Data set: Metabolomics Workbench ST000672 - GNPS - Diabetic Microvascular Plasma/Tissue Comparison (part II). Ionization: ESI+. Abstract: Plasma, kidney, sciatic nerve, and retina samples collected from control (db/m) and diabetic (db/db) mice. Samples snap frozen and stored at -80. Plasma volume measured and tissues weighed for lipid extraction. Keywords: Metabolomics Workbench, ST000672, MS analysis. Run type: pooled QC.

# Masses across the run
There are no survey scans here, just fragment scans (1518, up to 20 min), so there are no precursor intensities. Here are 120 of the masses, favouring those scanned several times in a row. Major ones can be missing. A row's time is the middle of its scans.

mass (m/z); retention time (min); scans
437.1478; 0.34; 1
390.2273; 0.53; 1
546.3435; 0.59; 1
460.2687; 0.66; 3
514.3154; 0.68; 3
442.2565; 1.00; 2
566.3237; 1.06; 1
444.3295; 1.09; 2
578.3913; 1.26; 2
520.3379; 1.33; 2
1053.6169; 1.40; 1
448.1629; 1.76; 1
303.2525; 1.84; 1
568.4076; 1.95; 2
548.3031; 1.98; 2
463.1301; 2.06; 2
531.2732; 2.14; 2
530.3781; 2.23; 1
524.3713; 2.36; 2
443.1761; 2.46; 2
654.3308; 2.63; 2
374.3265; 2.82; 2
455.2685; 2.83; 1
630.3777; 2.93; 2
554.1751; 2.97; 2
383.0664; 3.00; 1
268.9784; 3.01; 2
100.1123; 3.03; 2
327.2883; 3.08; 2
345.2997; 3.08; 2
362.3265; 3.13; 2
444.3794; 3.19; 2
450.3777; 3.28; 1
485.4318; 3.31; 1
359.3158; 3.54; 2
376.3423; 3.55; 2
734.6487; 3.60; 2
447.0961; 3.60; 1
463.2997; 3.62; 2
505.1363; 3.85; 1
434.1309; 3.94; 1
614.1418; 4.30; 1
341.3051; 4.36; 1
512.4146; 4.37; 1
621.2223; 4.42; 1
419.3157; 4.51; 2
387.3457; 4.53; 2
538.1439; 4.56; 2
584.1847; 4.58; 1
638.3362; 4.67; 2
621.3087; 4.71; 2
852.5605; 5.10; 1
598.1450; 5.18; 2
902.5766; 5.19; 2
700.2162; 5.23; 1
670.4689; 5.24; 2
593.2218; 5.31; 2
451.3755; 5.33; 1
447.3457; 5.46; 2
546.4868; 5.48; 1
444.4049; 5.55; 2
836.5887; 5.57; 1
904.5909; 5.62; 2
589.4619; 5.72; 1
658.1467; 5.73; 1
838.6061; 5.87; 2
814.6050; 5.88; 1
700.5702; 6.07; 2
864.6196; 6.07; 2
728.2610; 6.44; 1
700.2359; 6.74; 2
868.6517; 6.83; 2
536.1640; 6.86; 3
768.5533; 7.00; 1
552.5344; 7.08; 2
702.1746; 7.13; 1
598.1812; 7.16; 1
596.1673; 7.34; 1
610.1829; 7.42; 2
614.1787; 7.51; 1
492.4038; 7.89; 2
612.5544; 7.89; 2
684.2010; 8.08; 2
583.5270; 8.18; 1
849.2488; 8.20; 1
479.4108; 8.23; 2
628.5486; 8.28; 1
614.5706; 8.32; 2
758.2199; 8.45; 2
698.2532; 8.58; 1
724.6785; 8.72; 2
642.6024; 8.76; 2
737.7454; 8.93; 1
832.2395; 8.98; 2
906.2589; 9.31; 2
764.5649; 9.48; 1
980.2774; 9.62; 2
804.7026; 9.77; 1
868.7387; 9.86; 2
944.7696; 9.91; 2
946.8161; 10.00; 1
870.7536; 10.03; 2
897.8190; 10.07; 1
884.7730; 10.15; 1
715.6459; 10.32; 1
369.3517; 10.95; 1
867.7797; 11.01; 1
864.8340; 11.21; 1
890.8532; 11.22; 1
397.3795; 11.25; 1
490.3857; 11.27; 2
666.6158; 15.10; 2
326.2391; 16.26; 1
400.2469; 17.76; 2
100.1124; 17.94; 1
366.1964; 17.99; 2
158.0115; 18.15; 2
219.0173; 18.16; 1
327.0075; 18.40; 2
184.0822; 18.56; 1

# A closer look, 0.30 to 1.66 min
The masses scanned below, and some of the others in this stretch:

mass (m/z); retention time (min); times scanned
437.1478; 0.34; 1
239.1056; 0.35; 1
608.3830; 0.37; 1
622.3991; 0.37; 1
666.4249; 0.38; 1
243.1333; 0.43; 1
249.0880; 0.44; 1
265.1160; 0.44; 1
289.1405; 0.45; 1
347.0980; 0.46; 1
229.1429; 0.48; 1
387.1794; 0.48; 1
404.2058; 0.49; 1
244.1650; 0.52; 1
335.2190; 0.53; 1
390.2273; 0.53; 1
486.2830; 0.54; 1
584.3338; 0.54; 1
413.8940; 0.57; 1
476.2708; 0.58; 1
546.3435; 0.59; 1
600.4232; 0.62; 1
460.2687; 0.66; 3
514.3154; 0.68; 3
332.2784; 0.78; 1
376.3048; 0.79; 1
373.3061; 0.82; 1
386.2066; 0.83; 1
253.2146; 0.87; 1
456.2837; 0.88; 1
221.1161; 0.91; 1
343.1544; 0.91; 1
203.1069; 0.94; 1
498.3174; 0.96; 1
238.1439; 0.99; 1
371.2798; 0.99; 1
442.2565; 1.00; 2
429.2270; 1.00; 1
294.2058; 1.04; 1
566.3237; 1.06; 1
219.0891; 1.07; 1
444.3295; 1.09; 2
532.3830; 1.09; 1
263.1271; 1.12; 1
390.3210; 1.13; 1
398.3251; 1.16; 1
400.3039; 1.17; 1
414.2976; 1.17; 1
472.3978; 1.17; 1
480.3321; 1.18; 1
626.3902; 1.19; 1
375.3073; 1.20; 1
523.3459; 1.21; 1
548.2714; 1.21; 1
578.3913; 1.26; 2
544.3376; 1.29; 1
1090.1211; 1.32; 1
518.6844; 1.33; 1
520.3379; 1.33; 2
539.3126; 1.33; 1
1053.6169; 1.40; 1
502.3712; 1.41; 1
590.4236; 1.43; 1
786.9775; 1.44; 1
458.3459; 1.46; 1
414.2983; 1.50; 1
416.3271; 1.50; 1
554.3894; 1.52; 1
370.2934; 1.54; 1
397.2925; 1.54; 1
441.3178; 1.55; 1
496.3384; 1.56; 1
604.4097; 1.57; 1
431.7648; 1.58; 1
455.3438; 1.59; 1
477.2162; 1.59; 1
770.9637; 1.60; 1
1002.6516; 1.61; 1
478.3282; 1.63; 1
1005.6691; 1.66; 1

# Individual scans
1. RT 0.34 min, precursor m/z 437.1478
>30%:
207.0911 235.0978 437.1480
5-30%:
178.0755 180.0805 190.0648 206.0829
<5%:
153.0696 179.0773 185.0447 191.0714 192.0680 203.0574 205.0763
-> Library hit: Losartan carboxylic acid; C22H21ClN6O2; [M+H]+; CCCCc1nc(Cl)c(C(=O)O)n1Cc1ccc(-c2ccccc2-c2nn[nH]n2)cc1. Class: Benzenoids > Benzene and substituted derivatives.
Peaks: 437.1480 C22H22ClN6O2+ (precursor); 205.0763 C14H9N2+; 190.0648 C14H8N+; 180.0805 C13H10N+; 178.0755 C6H13ClN3O+; 153.0696 C12H9+

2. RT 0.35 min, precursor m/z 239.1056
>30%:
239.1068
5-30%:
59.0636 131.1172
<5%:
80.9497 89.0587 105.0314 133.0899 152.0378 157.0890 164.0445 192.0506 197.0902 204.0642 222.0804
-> Ion formula probably C8H19N2O4S+.

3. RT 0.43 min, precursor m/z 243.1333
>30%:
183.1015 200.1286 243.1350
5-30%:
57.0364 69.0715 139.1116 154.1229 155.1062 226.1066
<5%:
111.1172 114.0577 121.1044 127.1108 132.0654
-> Likely formula C11H18N2O4 ([M+H]+, ion C11H19N2O4+).
Peaks: 243.1350 C11H19N2O4+ (precursor); 226.1066 C11H16NO4+; 200.1286 C10H18NO3+; 183.1015 C10H15O3+; 155.1062 C9H15O2+; 154.1229 C9H16NO+; 139.1116 C9H15O+; 132.0654 C5H10NO3+; 111.1172 C8H15+
Candidates for C11H18N2O4 [M+H]+, with the chance of each: 10% 5-(2-hydroxyethyl)-5-pentyl-1,3-diazinane-2,4,6-trione, CCCCCC1(CCO)C(=O)NC(=O)NC1=O; 9% CC(C)CCC1(CCO)C(=O)NC(=O)NC1=O; 7% 3'-Hydroxypentobarbital, CCC1(C(C)CC(C)O)C(=O)NC(=O)NC1=O; 6% 5-ethyl-5-(5-hydroxypentan-2-yl)-1,3-diazinane-2,4,6-trione, CCC1(C(C)CCCO)C(=O)NC(=O)NC1=O; 68% other

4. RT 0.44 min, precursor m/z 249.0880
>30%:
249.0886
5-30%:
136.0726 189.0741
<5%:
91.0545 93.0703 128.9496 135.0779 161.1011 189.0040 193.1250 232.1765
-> Low-mass fragments fit 93.0703 C7H9+, 91.0545 C7H7+.

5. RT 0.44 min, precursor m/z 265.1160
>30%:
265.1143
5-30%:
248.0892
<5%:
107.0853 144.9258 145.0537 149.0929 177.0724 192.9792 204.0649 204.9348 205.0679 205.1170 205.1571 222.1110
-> Comes out with scan 3, and together they fit one molecule, C11H18N2O4, as [M+H]+ there and [M+Na]+ here. That would make the ion C11H18N2NaO4+.
Peaks: 265.1143 C11H18N2NaO4+ (precursor); 248.0892 C11H15NNaO4+; 222.1110 C10H17NNaO3+; 204.0649 C9H11NNaO3+; 107.0853 C8H11+

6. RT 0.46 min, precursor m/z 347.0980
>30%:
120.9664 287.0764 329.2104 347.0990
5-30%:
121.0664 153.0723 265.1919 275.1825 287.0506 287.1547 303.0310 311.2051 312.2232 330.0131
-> Losses from the precursor: C2H4O2 to 287.0764.

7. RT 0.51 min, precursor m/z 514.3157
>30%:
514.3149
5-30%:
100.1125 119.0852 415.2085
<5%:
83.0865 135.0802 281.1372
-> Low-mass fragments fit 119.0852 C9H11+, 100.1125 C6H14N+, 83.0865 C6H11+.

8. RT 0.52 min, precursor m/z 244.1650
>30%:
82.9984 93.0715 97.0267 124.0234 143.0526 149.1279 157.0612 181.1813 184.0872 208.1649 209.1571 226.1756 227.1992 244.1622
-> Low-mass fragments fit 149.1279 C6H17N2O2+.

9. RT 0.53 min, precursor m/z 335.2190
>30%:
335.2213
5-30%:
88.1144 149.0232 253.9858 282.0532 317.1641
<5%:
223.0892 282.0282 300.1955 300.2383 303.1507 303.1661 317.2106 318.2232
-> Ion formula probably C18H32NaO4+. This spectrum alone may not be enough to confirm it.

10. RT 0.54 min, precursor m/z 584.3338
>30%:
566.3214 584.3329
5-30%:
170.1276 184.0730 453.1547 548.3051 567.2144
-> Tentatively the lipid LPC 22:6;O (C30H50NO8P, [M+H]+).
Peaks: 584.3329 C30H51NO8P+ (precursor); 566.3214 C30H49NO7P+; 184.0730 C5H15NO4P+

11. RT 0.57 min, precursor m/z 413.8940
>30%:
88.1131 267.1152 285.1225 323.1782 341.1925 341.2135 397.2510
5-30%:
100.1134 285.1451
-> Low-mass fragments fit 100.1134 C6H14N+, 88.1131 C5H14N+.

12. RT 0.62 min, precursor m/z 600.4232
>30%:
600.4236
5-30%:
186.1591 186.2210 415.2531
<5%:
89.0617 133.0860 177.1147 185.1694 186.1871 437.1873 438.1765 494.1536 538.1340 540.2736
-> No annotation.

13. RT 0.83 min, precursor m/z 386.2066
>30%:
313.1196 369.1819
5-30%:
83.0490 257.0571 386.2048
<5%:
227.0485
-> Ion formula probably C19H33NO5P+.
Peaks: 369.1819 C19H30O5P+; 313.1196 C15H22O5P+; 257.0571 C11H14O5P+; 227.0485 C10H12O4P+; 83.0490 C5H7O+

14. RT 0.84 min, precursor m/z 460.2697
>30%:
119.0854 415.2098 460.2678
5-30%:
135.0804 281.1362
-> Ion formula probably C26H38NO6+.
Peaks: 460.2678 C26H38NO6+ (precursor); 415.2098 C24H31O6+; 135.0804 C9H11O+; 119.0854 C9H11+

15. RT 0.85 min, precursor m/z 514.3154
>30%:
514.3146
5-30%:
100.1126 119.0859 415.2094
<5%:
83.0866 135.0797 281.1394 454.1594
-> Low-mass fragments fit 119.0859 C9H11+, 100.1126 C6H14N+, 83.0866 C6H11+. Ranked ion formulas (unconfirmed): C30H44NO6+, score 0.49.

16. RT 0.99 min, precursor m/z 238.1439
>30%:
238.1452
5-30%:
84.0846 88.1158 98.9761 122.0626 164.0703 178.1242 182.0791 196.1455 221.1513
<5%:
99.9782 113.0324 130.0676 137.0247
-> Ion formula probably C13H20NO3+.

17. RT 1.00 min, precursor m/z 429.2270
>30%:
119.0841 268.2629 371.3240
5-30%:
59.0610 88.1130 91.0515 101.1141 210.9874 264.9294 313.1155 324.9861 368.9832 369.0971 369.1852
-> Low-mass fragments fit 88.1130 C5H14N+, 59.0610 C2H7N2+.

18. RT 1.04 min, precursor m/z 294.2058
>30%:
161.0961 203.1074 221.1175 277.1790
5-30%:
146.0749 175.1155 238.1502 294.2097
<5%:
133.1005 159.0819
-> Ion formula probably C17H28NO3+.
Peaks: 294.2097 C17H28NO3+ (precursor); 277.1790 C17H25O3+; 221.1175 C13H17O3+; 161.0961 C11H13O+; 159.0819 C11H11O+; 133.1005 C10H13+

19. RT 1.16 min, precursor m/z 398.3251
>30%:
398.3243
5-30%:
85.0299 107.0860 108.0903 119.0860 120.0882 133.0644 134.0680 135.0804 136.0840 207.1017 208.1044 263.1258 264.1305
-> Ion formula probably C23H44NO4+.

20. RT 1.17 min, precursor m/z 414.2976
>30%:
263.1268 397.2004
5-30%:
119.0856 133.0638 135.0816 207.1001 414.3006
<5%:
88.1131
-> Low-mass fragments fit 135.0816 C9H11O+, 119.0856 C9H11+.

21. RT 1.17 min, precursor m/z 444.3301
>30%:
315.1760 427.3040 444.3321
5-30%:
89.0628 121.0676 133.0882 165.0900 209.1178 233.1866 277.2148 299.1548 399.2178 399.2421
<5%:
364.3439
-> [M+NH4]+ of C24H42O6, probably CC(C)(C)CC(C)(C)c1ccc(OCCOCCOCCOCCOCCO)cc1. Class: Benzene and substituted derivatives. A better scan would help confirm this.
Peaks: 444.3321 C24H46NO6+ (precursor); 427.3040 C24H43O6+; 209.1178 C12H17O3+
Candidates for C24H42O6 [M+NH4]+, with the chance of each: 72% CC(C)(C)CC(C)(C)c1ccc(OCCOCCOCCOCCOCCO)cc1; 28% other

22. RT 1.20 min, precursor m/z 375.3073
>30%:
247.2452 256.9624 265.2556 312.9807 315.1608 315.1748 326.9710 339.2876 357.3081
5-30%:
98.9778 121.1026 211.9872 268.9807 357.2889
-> Losses from the precursor: 2 H2O to 339.2876. Low-mass fragments fit 121.1026 C9H13+.

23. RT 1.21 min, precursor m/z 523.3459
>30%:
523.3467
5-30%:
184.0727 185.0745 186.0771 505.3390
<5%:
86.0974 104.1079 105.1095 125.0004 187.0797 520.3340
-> Losses from the precursor: H2O to 505.3390. Low-mass fragments fit 104.1079 C5H14NO+, 86.0974 C5H12N+. Commonly read as 104.1079 (choline), though other structures fit.

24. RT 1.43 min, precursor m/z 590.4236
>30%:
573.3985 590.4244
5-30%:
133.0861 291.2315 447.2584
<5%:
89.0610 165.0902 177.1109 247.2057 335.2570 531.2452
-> Likely formula C31H56O9 ([M+NH4]+, ion C31H60NO9+). Class: Phenol ethers.
Peaks: 590.4244 C31H60NO9+ (precursor); 573.3985 C31H57O9+; 447.2584 C22H39O9+; 291.2315 C19H31O2+; 247.2057 C17H27O+; 165.0902 C10H13O2+
Candidates for C31H56O9 [M+NH4]+, with the chance of each: 43% CCCCCCCCCc1ccc(OCCOCCOCCOCCOCCOCCOCCOCCO)cc1; 11% CCCCCCC(C)(C)c1ccc(OCCOCCOCCOCCOCCOCCOCCOCCO)cc1; 4% CCCCC(CCCC)c1ccc(OCCOCCOCCOCCOCCOCCOCCOCCO)cc1; 4% CCC(C)CCC(CC)c1ccc(OCCOCCOCCOCCOCCOCCOCCOCCO)cc1; 38% other

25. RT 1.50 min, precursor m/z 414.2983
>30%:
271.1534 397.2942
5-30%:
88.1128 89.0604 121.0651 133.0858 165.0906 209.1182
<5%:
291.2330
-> Low-mass fragments fit 89.0604 C4H9O2+, 88.1128 C5H14N+. Ranked ion formulas (unconfirmed): C19H45NO6P+, score 0.20.

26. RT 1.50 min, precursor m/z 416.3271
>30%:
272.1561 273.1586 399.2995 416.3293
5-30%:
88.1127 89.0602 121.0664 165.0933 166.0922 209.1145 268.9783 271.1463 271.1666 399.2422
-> Low-mass fragments fit 89.0602 C4H9O2+, 88.1127 C5H14N+.

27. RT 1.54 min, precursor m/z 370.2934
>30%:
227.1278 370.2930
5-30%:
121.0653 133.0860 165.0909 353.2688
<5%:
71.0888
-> Likely formula C21H36O4 ([M+NH4]+, ion C21H40NO4+).
Peaks: 370.2930 C21H40NO4+ (precursor); 353.2688 C21H37O4+; 227.1278 C12H19O4+; 165.0909 C10H13O2+; 121.0653 C8H9O+
Candidates for C21H36O4 [M+NH4]+, with the chance of each: 43% CCCCCCC(C)(C)c1ccc(OCCOCCOCCO)cc1; 3% 2-[2-[2-(4-nonylphenoxy)ethoxy]ethoxy]ethanol, CCCCCCCCCc1ccc(OCCOCCOCCO)cc1; 54% other

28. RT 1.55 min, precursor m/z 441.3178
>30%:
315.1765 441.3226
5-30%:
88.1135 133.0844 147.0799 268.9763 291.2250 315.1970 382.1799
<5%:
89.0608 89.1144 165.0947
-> Ion formula probably C25H45O6+. A better scan would help confirm this.

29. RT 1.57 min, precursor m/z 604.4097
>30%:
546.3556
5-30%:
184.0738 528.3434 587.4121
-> Ranked ion formulas (unconfirmed): C37H54N3O4+, score 0.09.

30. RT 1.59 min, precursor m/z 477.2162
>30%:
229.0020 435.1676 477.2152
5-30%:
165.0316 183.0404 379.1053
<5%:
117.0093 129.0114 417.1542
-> Ion formula probably C22H39O7P2+. Class: Benzene and substituted derivatives.
Peaks: 477.2152 C22H39O7P2+ (precursor); 435.1676 C19H33O7P2+; 379.1053 C15H25O7P2+; 229.0020 C5H11O6P2+; 165.0316 C5H10O4P+

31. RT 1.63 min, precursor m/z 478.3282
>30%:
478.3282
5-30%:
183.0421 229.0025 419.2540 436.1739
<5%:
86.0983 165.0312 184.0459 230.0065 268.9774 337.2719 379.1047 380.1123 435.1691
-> Ion formula probably C24H49NO6P+.

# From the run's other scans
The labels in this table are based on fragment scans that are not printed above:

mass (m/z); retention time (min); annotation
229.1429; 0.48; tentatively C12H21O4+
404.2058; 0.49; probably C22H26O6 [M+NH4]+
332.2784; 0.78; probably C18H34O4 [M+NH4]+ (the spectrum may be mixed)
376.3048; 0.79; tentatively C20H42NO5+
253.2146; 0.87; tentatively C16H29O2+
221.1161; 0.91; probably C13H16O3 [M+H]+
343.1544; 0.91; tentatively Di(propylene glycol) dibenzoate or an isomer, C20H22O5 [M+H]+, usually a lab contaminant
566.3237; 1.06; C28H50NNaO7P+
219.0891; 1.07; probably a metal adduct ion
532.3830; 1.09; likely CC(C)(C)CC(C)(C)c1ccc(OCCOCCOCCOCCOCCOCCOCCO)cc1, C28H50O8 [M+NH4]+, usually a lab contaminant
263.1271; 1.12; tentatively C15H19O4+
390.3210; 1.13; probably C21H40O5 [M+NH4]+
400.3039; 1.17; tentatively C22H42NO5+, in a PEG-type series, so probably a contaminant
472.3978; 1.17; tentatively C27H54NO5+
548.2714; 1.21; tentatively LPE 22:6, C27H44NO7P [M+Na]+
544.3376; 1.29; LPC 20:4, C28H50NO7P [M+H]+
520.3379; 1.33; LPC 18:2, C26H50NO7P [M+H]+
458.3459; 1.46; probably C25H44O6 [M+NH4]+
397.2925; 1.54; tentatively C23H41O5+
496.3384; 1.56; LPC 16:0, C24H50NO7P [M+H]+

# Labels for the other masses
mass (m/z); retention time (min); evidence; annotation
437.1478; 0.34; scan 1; putatively Losartan carboxylic acid, C22H21ClN6O2 [M+H]+
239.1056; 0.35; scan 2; tentatively C8H19N2O4S+
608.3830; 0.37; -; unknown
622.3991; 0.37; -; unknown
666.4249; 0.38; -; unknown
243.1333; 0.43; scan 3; probably C11H18N2O4 [M+H]+
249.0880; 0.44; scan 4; unknown
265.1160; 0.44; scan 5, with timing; probably [M+Na]+ of the molecule that gives 243.1333 (C11H18N2O4)
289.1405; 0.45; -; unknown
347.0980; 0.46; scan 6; unknown
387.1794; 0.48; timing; probably [M+H]+ of the molecule that gives 404.2058 (C22H26O6)
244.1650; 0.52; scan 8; unknown
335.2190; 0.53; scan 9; tentatively C18H32NaO4+
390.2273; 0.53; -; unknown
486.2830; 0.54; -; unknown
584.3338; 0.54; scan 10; tentatively LPC 22:6;O, C30H50NO8P [M+H]+
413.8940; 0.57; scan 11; unknown
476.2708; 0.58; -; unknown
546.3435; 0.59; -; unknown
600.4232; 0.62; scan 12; unknown
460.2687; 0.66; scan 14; tentatively C26H38NO6+
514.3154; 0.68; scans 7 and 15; unknown
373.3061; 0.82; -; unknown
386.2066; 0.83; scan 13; tentatively C19H33NO5P+
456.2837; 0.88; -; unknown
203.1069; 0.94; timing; probably [M+H-H2O]+ of the molecule that gives 221.1161 (C13H16O3)
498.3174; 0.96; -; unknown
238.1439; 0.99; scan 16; tentatively C13H20NO3+
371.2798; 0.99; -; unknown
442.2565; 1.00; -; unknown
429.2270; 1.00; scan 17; unknown
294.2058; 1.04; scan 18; tentatively C17H28NO3+
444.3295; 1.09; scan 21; likely CC(C)(C)CC(C)(C)c1ccc(OCCOCCOCCOCCOCCO)cc1, C24H42O6 [M+NH4]+, usually a lab contaminant
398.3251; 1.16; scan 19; tentatively C23H44NO4+
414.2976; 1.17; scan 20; unknown
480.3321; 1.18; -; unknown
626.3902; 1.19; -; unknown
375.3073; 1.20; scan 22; unknown
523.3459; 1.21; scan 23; unknown
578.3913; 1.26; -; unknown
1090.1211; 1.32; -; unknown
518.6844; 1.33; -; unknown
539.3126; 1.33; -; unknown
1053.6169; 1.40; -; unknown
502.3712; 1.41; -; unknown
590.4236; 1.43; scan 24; probably C31H56O9 [M+NH4]+
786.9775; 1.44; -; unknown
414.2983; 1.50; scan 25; unknown
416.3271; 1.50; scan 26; unknown
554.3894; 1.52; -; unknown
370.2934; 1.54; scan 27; probably C21H36O4 [M+NH4]+
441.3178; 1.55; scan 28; tentatively C25H45O6+
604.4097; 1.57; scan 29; unknown
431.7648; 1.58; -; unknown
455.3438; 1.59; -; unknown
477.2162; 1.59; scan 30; tentatively C22H39O7P2+
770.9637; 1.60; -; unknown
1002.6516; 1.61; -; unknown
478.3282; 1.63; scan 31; tentatively C24H49NO6P+
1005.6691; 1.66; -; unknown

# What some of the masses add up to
- At 0.43 min, 2 masses probably come from one molecule, C11H18N2O4: 243.1333 [M+H]+ and 265.1160 [M+Na]+.
- At 0.49 min, 2 masses probably come from one molecule, C22H26O6: 404.2058 [M+NH4]+ and 387.1794 [M+H]+.
- At 0.91 min, 2 masses probably come from one molecule, C13H16O3: 221.1161 [M+H]+ and 203.1069 [M+H-H2O]+.